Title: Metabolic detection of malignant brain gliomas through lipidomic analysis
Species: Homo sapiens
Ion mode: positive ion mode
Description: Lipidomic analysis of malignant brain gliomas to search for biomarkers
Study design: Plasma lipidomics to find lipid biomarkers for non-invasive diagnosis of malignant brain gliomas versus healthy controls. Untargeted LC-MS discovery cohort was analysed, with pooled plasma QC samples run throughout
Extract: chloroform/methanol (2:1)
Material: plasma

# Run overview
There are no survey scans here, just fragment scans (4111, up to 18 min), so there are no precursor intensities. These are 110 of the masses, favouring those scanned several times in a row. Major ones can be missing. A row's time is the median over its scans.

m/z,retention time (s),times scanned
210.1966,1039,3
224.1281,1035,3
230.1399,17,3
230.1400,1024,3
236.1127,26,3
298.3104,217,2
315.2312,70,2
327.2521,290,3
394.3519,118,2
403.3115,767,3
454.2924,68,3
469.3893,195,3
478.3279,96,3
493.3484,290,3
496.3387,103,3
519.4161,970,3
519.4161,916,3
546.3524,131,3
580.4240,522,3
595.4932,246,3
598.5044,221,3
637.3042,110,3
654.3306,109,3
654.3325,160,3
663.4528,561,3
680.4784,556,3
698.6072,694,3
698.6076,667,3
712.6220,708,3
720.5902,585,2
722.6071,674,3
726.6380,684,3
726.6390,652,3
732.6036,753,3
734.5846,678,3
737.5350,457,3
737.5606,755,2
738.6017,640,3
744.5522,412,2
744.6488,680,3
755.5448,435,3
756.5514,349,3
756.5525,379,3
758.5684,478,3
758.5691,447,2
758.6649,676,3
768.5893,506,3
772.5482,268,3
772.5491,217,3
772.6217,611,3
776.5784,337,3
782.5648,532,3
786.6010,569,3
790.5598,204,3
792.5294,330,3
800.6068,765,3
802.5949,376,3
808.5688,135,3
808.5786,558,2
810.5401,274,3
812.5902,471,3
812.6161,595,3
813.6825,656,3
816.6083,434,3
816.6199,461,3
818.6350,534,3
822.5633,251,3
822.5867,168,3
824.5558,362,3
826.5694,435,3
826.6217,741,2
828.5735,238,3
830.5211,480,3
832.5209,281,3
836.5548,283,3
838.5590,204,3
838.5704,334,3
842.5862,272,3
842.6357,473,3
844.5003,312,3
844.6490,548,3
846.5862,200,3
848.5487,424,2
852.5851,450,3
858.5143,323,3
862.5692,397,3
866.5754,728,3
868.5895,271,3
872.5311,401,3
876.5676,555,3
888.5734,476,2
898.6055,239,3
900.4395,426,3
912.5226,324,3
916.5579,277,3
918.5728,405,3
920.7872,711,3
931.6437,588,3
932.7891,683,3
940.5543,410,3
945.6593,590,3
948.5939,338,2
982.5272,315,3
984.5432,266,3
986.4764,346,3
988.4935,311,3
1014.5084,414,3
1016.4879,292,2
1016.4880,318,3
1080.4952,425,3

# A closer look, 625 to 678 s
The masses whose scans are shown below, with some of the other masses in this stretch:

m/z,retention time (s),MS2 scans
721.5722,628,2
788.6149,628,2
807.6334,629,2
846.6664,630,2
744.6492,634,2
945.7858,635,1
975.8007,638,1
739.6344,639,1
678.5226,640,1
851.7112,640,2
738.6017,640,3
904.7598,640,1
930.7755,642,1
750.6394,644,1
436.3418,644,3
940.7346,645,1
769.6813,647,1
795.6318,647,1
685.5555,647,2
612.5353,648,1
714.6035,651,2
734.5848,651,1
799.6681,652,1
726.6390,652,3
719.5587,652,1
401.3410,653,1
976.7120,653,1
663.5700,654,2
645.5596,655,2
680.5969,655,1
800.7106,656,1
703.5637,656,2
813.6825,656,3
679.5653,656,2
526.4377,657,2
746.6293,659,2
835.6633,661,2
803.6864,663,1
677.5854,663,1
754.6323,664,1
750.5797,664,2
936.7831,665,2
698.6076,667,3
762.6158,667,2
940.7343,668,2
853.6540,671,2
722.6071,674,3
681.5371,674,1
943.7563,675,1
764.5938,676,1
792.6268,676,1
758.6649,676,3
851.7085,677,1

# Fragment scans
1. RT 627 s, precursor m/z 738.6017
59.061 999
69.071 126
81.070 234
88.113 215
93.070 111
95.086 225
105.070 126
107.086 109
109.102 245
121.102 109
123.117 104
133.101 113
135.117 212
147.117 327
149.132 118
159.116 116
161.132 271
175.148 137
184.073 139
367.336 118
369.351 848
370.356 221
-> Ion formula C47H80NO5+; adduct and structure open. Class: Steroids and steroid derivatives.
Fragment ions:
69.071 C5H9+
81.070 C6H9+
93.070 C7H9+
95.086 C7H11+
105.070 C8H9+
107.086 C8H11+
109.102 C8H13+
121.102 C9H13+
123.117 C9H15+
133.101 C10H13+
135.117 C10H15+
147.117 C11H15+
149.132 C11H17+
159.116 C12H15+
161.132 C12H17+
175.148 C13H19+
367.336 C27H43+
369.351 C27H45+

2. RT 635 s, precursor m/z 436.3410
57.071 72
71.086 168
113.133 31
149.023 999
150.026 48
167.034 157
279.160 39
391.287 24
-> Ion C26H46NO4+, likely [M+NH4]+ of C26H42O4; structure open. Class: Benzene and substituted derivatives.
Candidates for C26H42O4 [M+NH4]+, with the chance of each:
0.11 Dinonyl phthalate, CCCCCCCCCOC(=O)c1ccccc1C(=O)OCCCCCCCCC
0.05 Octyl decyl phthalate, CCCCCCCCCCOC(=O)c1ccccc1C(=O)OCCCCCCCC
0.04 1-O-heptyl 2-O-undecyl benzene-1,2-dicarboxylate, CCCCCCCCCCCOC(=O)c1ccccc1C(=O)OCCCCCCC
0.03 bis(2-ethylheptyl) benzene-1,2-dicarboxylate, CCCCCC(CC)COC(=O)c1ccccc1C(=O)OCC(CC)CCCCC
0.77 other
Fragment ions:
57.071 C4H9+
71.086 C5H11+
149.023 C8H5O3+
167.034 C8H7O4+

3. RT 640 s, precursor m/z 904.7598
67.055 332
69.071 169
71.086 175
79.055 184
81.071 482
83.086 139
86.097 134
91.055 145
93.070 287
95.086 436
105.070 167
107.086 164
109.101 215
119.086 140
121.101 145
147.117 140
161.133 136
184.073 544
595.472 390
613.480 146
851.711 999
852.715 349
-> Small ions: 161.133 C12H17+, 121.101 C9H13+, 119.086 C9H11+, 109.101 C8H13+, 107.086 C8H11+, 105.070 C8H9+, 95.086 C7H11+, 93.070 C7H9+, 91.055 C7H7+, 86.097 C5H12N+, 83.086 C6H11+, 81.071 C6H9+, 79.055 C6H7+, 71.086 C5H11+, 69.071 C5H9+, 67.055 C5H7+.

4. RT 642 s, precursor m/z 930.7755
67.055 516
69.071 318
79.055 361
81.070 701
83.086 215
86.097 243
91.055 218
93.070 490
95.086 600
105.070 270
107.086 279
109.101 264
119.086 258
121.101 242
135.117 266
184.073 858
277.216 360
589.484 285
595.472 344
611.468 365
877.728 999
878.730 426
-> Small ions: 121.101 C9H13+, 119.086 C9H11+, 109.101 C8H13+, 107.086 C8H11+, 105.070 C8H9+, 95.086 C7H11+, 93.070 C7H9+, 91.055 C7H7+, 86.097 C5H12N+, 83.086 C6H11+, 81.070 C6H9+, 79.055 C6H7+, 69.071 C5H9+, 67.055 C5H7+. Possible markers: 91.055 (benzyl or tropylium).

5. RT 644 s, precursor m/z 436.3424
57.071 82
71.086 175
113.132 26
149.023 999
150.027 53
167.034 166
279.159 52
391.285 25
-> Ion C26H46NO4+, likely [M+NH4]+ of C26H42O4; structure open. Class: Benzene and substituted derivatives.
Candidates for C26H42O4 [M+NH4]+, with the chance of each:
0.11 Dinonyl phthalate, CCCCCCCCCOC(=O)c1ccccc1C(=O)OCCCCCCCCC
0.05 Octyl decyl phthalate, CCCCCCCCCCOC(=O)c1ccccc1C(=O)OCCCCCCCC
0.04 1-O-heptyl 2-O-undecyl benzene-1,2-dicarboxylate, CCCCCCCCCCCOC(=O)c1ccccc1C(=O)OCCCCCCC
0.03 bis(2-ethylheptyl) benzene-1,2-dicarboxylate, CCCCCC(CC)COC(=O)c1ccccc1C(=O)OCC(CC)CCCCC
0.77 other
Fragment ions:
57.071 C4H9+
71.086 C5H11+
149.023 C8H5O3+
167.034 C8H7O4+
279.159 C16H23O4+

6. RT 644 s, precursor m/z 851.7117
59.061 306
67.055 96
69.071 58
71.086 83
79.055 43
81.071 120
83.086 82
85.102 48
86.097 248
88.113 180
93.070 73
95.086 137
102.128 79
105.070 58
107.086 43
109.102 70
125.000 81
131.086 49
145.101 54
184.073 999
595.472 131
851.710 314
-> Small ions: 145.101 C11H13+, 109.102 C8H13+, 105.070 C8H9+, 102.128 C6H16N+, 95.086 C7H11+, 93.070 C7H9+, 88.113 C5H14N+, 86.097 C5H12N+, 83.086 C6H11+, 81.071 C6H9+, 71.086 C5H11+, 69.071 C5H9+, 67.055 C5H7+, 59.061 C2H7N2+.

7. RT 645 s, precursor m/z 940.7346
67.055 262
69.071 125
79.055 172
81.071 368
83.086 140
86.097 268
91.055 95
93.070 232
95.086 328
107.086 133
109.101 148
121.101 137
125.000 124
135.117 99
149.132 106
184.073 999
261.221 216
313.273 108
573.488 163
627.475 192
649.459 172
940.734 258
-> Small ions: 135.117 C10H15+, 121.101 C9H13+, 109.101 C8H13+, 107.086 C8H11+, 95.086 C7H11+, 93.070 C7H9+, 91.055 C7H7+, 86.097 C5H12N+, 83.086 C6H11+, 81.071 C6H9+, 79.055 C6H7+, 69.071 C5H9+, 67.055 C5H7+.

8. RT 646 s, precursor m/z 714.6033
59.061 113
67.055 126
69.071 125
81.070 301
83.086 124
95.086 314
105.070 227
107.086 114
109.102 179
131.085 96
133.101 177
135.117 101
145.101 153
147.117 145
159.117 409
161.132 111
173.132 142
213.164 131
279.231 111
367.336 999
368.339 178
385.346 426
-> Ion C45H80NO5+, likely [M+NH4]+ of C45H76O5; structure open. Class: Steroids and steroid derivatives.
Fragment ions:
67.055 C5H7+
69.071 C5H9+
81.070 C6H9+
83.086 C6H11+
95.086 C7H11+
105.070 C8H9+
107.086 C8H11+
109.102 C8H13+
131.085 C10H11+
133.101 C10H13+
135.117 C10H15+
145.101 C11H13+
147.117 C11H15+
159.117 C12H15+
161.132 C12H17+
173.132 C13H17+
213.164 C16H21+
279.231 C18H31O2+
367.336 C27H43+
385.346 C27H45O+

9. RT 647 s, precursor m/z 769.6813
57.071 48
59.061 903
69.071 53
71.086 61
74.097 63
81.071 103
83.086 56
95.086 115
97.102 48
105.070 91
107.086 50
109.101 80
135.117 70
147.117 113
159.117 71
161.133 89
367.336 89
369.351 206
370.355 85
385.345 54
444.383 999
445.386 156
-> Small ions: 161.133 C12H17+, 159.117 C12H15+, 147.117 C11H15+, 135.117 C10H15+, 109.101 C8H13+, 105.070 C8H9+, 95.086 C7H11+, 83.086 C6H11+, 81.071 C6H9+, 74.097 C4H12N+, 71.086 C5H11+, 69.071 C5H9+, 59.061 C2H7N2+.

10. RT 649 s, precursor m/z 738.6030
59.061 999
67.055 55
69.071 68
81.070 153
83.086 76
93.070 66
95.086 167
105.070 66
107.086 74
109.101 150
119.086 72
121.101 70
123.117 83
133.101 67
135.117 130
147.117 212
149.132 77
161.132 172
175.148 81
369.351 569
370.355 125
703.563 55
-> Ion formula C47H80NO5+; adduct and structure open. Class: Steroids and steroid derivatives.
Fragment ions:
67.055 C5H7+
69.071 C5H9+
81.070 C6H9+
83.086 C6H11+
93.070 C7H9+
95.086 C7H11+
105.070 C8H9+
107.086 C8H11+
109.101 C8H13+
119.086 C9H11+
121.101 C9H13+
123.117 C9H15+
133.101 C10H13+
135.117 C10H15+
147.117 C11H15+
149.132 C11H17+
161.132 C12H17+
175.148 C13H19+
369.351 C27H45+
703.563 C47H75O4+

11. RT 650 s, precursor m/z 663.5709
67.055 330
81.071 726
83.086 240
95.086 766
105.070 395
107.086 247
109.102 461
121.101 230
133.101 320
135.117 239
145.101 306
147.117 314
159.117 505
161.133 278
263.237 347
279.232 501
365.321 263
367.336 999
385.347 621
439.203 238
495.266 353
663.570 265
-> Ion C45H75O3+, likely [M+H]+ of C45H74O3; structure open. Class: Steroids and steroid derivatives.
Fragment ions:
67.055 C5H7+
81.071 C6H9+
83.086 C6H11+
95.086 C7H11+
105.070 C8H9+
107.086 C8H11+
109.102 C8H13+
121.101 C9H13+
133.101 C10H13+
135.117 C10H15+
145.101 C11H13+
147.117 C11H15+
159.117 C12H15+
161.133 C12H17+
263.237 C18H31O+
279.232 C18H31O2+
365.321 C27H41+
367.336 C27H43+
385.347 C27H45O+
663.570 precursor

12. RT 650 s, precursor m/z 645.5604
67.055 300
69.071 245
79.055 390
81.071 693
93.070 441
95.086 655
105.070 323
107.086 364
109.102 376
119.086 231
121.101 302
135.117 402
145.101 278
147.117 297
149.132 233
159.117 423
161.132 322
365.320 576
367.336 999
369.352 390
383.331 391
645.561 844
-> Elutes with scan 11, and the two masses fit one molecule, C45H74O3, as [M+H]+ there and [M+H-H2O]+ here. Without that clue: A weak lead: CE 18:4, C45H72O2, [M+H]+.
Fragment ions:
67.055 C5H7+
69.071 C5H9+
79.055 C6H7+
81.071 C6H9+
93.070 C7H9+
95.086 C7H11+
105.070 C8H9+
107.086 C8H11+
109.102 C8H13+
119.086 C9H11+
121.101 C9H13+
135.117 C10H15+
145.101 C11H13+
147.117 C11H15+
149.132 C11H17+
159.117 C12H15+
161.132 C12H17+
365.320 C27H41+
367.336 C27H43+
369.352 C27H45+
383.331 C27H43O+
645.561 precursor

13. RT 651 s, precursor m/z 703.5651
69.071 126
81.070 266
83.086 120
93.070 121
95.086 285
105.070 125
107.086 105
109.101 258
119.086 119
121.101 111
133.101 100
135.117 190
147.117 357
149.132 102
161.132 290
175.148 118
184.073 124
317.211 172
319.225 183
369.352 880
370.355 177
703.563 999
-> A weak lead: CE 18:2;O2, C45H76O4, [M+Na]+. This ion alone may not settle the call.
Fragment ions:
69.071 C5H9+
81.070 C6H9+
83.086 C6H11+
93.070 C7H9+
95.086 C7H11+
105.070 C8H9+
107.086 C8H11+
109.101 C8H13+
119.086 C9H11+
121.101 C9H13+
133.101 C10H13+
135.117 C10H15+
147.117 C11H15+
149.132 C11H17+
161.132 C12H17+
175.148 C13H19+
319.225 C18H32NaO3+
703.563 precursor

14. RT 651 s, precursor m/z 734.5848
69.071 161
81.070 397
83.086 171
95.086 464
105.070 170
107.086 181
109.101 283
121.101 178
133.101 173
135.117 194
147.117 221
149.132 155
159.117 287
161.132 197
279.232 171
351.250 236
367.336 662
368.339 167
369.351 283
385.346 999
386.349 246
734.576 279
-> Small ions: 133.101 C10H13+, 121.101 C9H13+, 109.101 C8H13+, 107.086 C8H11+, 105.070 C8H9+, 95.086 C7H11+, 83.086 C6H11+, 81.070 C6H9+, 69.071 C5H9+.

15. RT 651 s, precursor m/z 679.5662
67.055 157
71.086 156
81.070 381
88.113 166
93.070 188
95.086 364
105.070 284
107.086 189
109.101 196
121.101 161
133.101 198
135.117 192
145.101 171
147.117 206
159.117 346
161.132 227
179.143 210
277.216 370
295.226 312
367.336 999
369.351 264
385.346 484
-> Tentative composition C45H75O4+. Class: Steroids and steroid derivatives.
Fragment ions:
67.055 C5H7+
71.086 C5H11+
81.070 C6H9+
93.070 C7H9+
95.086 C7H11+
105.070 C8H9+
107.086 C8H11+
109.101 C8H13+
121.101 C9H13+
133.101 C10H13+
135.117 C10H15+
145.101 C11H13+
147.117 C11H15+
159.117 C12H15+
161.132 C12H17+
179.143 C12H19O+
277.216 C18H29O2+
295.226 C18H31O3+
367.336 C27H43+
369.351 C27H45+
385.346 C27H45O+

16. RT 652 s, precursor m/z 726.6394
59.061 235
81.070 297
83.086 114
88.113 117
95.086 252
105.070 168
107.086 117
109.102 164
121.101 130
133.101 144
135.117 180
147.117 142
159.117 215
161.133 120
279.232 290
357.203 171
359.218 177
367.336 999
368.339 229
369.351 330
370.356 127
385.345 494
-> A weak lead: CE 20:2;O2, C47H80O4, [M+NH4]+.
Fragment ions:
81.070 C6H9+
83.086 C6H11+
95.086 C7H11+
105.070 C8H9+
107.086 C8H11+
109.102 C8H13+
121.101 C9H13+
133.101 C10H13+
135.117 C10H15+
147.117 C11H15+
159.117 C12H15+
161.133 C12H17+
279.232 C18H31O2+
367.336 C27H43+
369.351 C27H45+
385.345 C27H45O+

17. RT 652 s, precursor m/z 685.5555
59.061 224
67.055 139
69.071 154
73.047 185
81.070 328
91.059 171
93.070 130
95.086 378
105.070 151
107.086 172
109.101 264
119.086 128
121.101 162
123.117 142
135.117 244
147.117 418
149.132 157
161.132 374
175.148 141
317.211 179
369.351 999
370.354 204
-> A weak lead: CE 18:3;O, C45H74O3, [M+Na]+. This ion alone may not settle the call.
Fragment ions:
67.055 C5H7+
69.071 C5H9+
81.070 C6H9+
93.070 C7H9+
95.086 C7H11+
105.070 C8H9+
107.086 C8H11+
109.101 C8H13+
119.086 C9H11+
121.101 C9H13+
123.117 C9H15+
135.117 C10H15+
147.117 C11H15+
149.132 C11H17+
161.132 C12H17+
175.148 C13H19+

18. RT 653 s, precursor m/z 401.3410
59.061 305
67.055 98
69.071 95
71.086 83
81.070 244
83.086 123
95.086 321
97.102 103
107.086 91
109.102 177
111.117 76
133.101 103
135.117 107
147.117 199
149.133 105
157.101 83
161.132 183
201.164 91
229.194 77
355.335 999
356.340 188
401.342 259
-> Ion C27H45O2+, likely [M+H]+ of C27H44O2; structure open. Class: Steroids and steroid derivatives.
Fragment ions:
67.055 C5H7+
69.071 C5H9+
71.086 C5H11+
81.070 C6H9+
83.086 C6H11+
95.086 C7H11+
97.102 C7H13+
107.086 C8H11+
109.102 C8H13+
111.117 C8H15+
133.101 C10H13+
135.117 C10H15+
147.117 C11H15+
149.133 C11H17+
157.101 C12H13+
161.132 C12H17+
201.164 C15H21+
229.194 C17H25+
355.335 C26H43+
401.342 precursor

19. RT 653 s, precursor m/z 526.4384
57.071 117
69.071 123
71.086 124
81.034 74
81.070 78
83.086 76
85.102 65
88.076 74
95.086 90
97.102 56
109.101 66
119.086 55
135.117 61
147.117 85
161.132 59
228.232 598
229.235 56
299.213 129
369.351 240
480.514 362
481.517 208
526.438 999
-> Small ions: 135.117 C10H15+, 119.086 C9H11+, 109.101 C8H13+, 97.102 C7H13+, 95.086 C7H11+, 88.076 C4H10NO+, 85.102 C6H13+, 83.086 C6H11+, 81.070 C6H9+, 71.086 C5H11+, 69.071 C5H9+, 57.071 C4H9+.

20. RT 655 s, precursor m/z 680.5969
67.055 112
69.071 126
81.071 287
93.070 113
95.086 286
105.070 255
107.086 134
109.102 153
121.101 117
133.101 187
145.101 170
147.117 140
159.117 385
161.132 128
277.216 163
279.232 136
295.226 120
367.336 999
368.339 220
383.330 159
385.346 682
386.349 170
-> Elutes with scan 11, and the two masses fit one molecule, C45H74O3, as [M+H]+ there and [M+NH4]+ here. A weak lead: CE 18:3;O, C45H74O3, [M+NH4]+.
Fragment ions:
67.055 C5H7+
69.071 C5H9+
81.071 C6H9+
93.070 C7H9+
95.086 C7H11+
105.070 C8H9+
107.086 C8H11+
109.102 C8H13+
121.101 C9H13+
133.101 C10H13+
145.101 C11H13+
147.117 C11H15+
159.117 C12H15+
161.132 C12H17+
277.216 C18H29O2+
279.232 C18H31O2+
295.226 C18H31O3+
367.336 C27H43+
383.330 C27H43O+
385.346 C27H45O+

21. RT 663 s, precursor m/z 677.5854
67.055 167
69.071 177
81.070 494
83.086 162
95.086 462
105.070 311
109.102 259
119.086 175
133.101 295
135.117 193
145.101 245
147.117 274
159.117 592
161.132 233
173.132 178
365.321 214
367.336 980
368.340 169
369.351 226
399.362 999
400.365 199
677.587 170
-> Tentative composition C46H77O3+.
Fragment ions:
67.055 C5H7+
69.071 C5H9+
81.070 C6H9+
83.086 C6H11+
95.086 C7H11+
105.070 C8H9+
109.102 C8H13+
119.086 C9H11+
133.101 C10H13+
135.117 C10H15+
145.101 C11H13+
147.117 C11H15+
159.117 C12H15+
161.132 C12H17+
173.132 C13H17+
365.321 C27H41+
367.336 C27H43+
369.351 C27H45+
399.362 C28H47O+
677.587 precursor

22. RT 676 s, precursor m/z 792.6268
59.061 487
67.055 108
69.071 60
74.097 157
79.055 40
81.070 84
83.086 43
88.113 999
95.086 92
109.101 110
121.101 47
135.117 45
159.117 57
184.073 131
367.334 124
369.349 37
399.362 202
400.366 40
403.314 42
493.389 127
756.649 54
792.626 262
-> Small ions: 109.101 C8H13+, 95.086 C7H11+, 88.113 C5H14N+, 81.070 C6H9+, 74.097 C4H12N+, 69.071 C5H9+, 67.055 C5H7+, 59.061 C2H7N2+.

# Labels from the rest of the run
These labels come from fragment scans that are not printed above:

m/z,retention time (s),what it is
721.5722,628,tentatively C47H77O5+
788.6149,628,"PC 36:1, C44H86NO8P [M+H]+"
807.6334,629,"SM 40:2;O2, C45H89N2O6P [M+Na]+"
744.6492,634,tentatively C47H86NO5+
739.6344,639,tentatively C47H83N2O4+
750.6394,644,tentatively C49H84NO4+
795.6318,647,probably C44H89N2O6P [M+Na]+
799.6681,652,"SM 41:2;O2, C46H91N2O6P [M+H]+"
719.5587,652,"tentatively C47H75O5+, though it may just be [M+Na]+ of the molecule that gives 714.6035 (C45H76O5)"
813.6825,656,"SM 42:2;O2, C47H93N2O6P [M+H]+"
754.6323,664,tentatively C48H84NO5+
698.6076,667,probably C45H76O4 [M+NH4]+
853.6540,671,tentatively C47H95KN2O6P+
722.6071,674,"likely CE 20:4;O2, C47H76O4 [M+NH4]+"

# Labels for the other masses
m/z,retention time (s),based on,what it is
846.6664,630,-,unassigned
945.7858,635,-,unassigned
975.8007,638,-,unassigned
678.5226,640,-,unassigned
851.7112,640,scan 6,unassigned
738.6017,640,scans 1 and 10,C47H80NO5+
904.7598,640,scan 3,unassigned
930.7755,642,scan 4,unassigned
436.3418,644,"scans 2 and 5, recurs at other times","probably C26H42O4 [M+NH4]+ (perhaps background, or a peak's tail)"
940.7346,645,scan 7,unassigned
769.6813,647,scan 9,unassigned
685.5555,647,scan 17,"tentatively CE 18:3;O, C45H74O3 [M+Na]+"
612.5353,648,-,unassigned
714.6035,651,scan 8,probably C45H76O5 [M+NH4]+
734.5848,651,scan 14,unassigned
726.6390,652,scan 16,"tentatively CE 20:2;O2, C47H80O4 [M+NH4]+"
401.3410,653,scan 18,probably C27H44O2 [M+H]+
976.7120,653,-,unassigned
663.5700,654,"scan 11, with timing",probably [M+H]+ of the molecule that gives 680.5969 (tentatively CE 18:3;O)
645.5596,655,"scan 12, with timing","tentatively CE 18:4, C45H72O2 [M+H]+, though it may just be [M+H-H2O]+ of the molecule that gives 680.5969 (tentatively CE 18:3;O)"
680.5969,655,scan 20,"tentatively CE 18:3;O, C45H74O3 [M+NH4]+"
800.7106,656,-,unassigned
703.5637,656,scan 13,"tentatively CE 18:2;O2, C45H76O4 [M+Na]+"
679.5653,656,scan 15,tentatively C45H75O4+
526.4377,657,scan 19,unassigned
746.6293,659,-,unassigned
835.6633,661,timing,probably [M+Na]+ of the molecule that gives 813.6825 (SM 42:2;O2)
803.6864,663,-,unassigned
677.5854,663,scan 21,tentatively C46H77O3+
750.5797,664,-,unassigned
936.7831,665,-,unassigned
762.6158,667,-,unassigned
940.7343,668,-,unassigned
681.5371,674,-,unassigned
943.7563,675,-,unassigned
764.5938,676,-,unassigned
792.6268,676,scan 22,unassigned
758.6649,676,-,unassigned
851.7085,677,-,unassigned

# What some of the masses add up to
- At 655 s, 2 masses probably come from one molecule, tentatively CE 18:3;O (C45H74O3): 680.5969 [M+NH4]+ and 663.5700 [M+H]+.
- At 656 s, 2 masses probably come from one molecule, SM 42:2;O2 (C47H93N2O6P): 813.6825 [M+H]+ and 835.6633 [M+Na]+.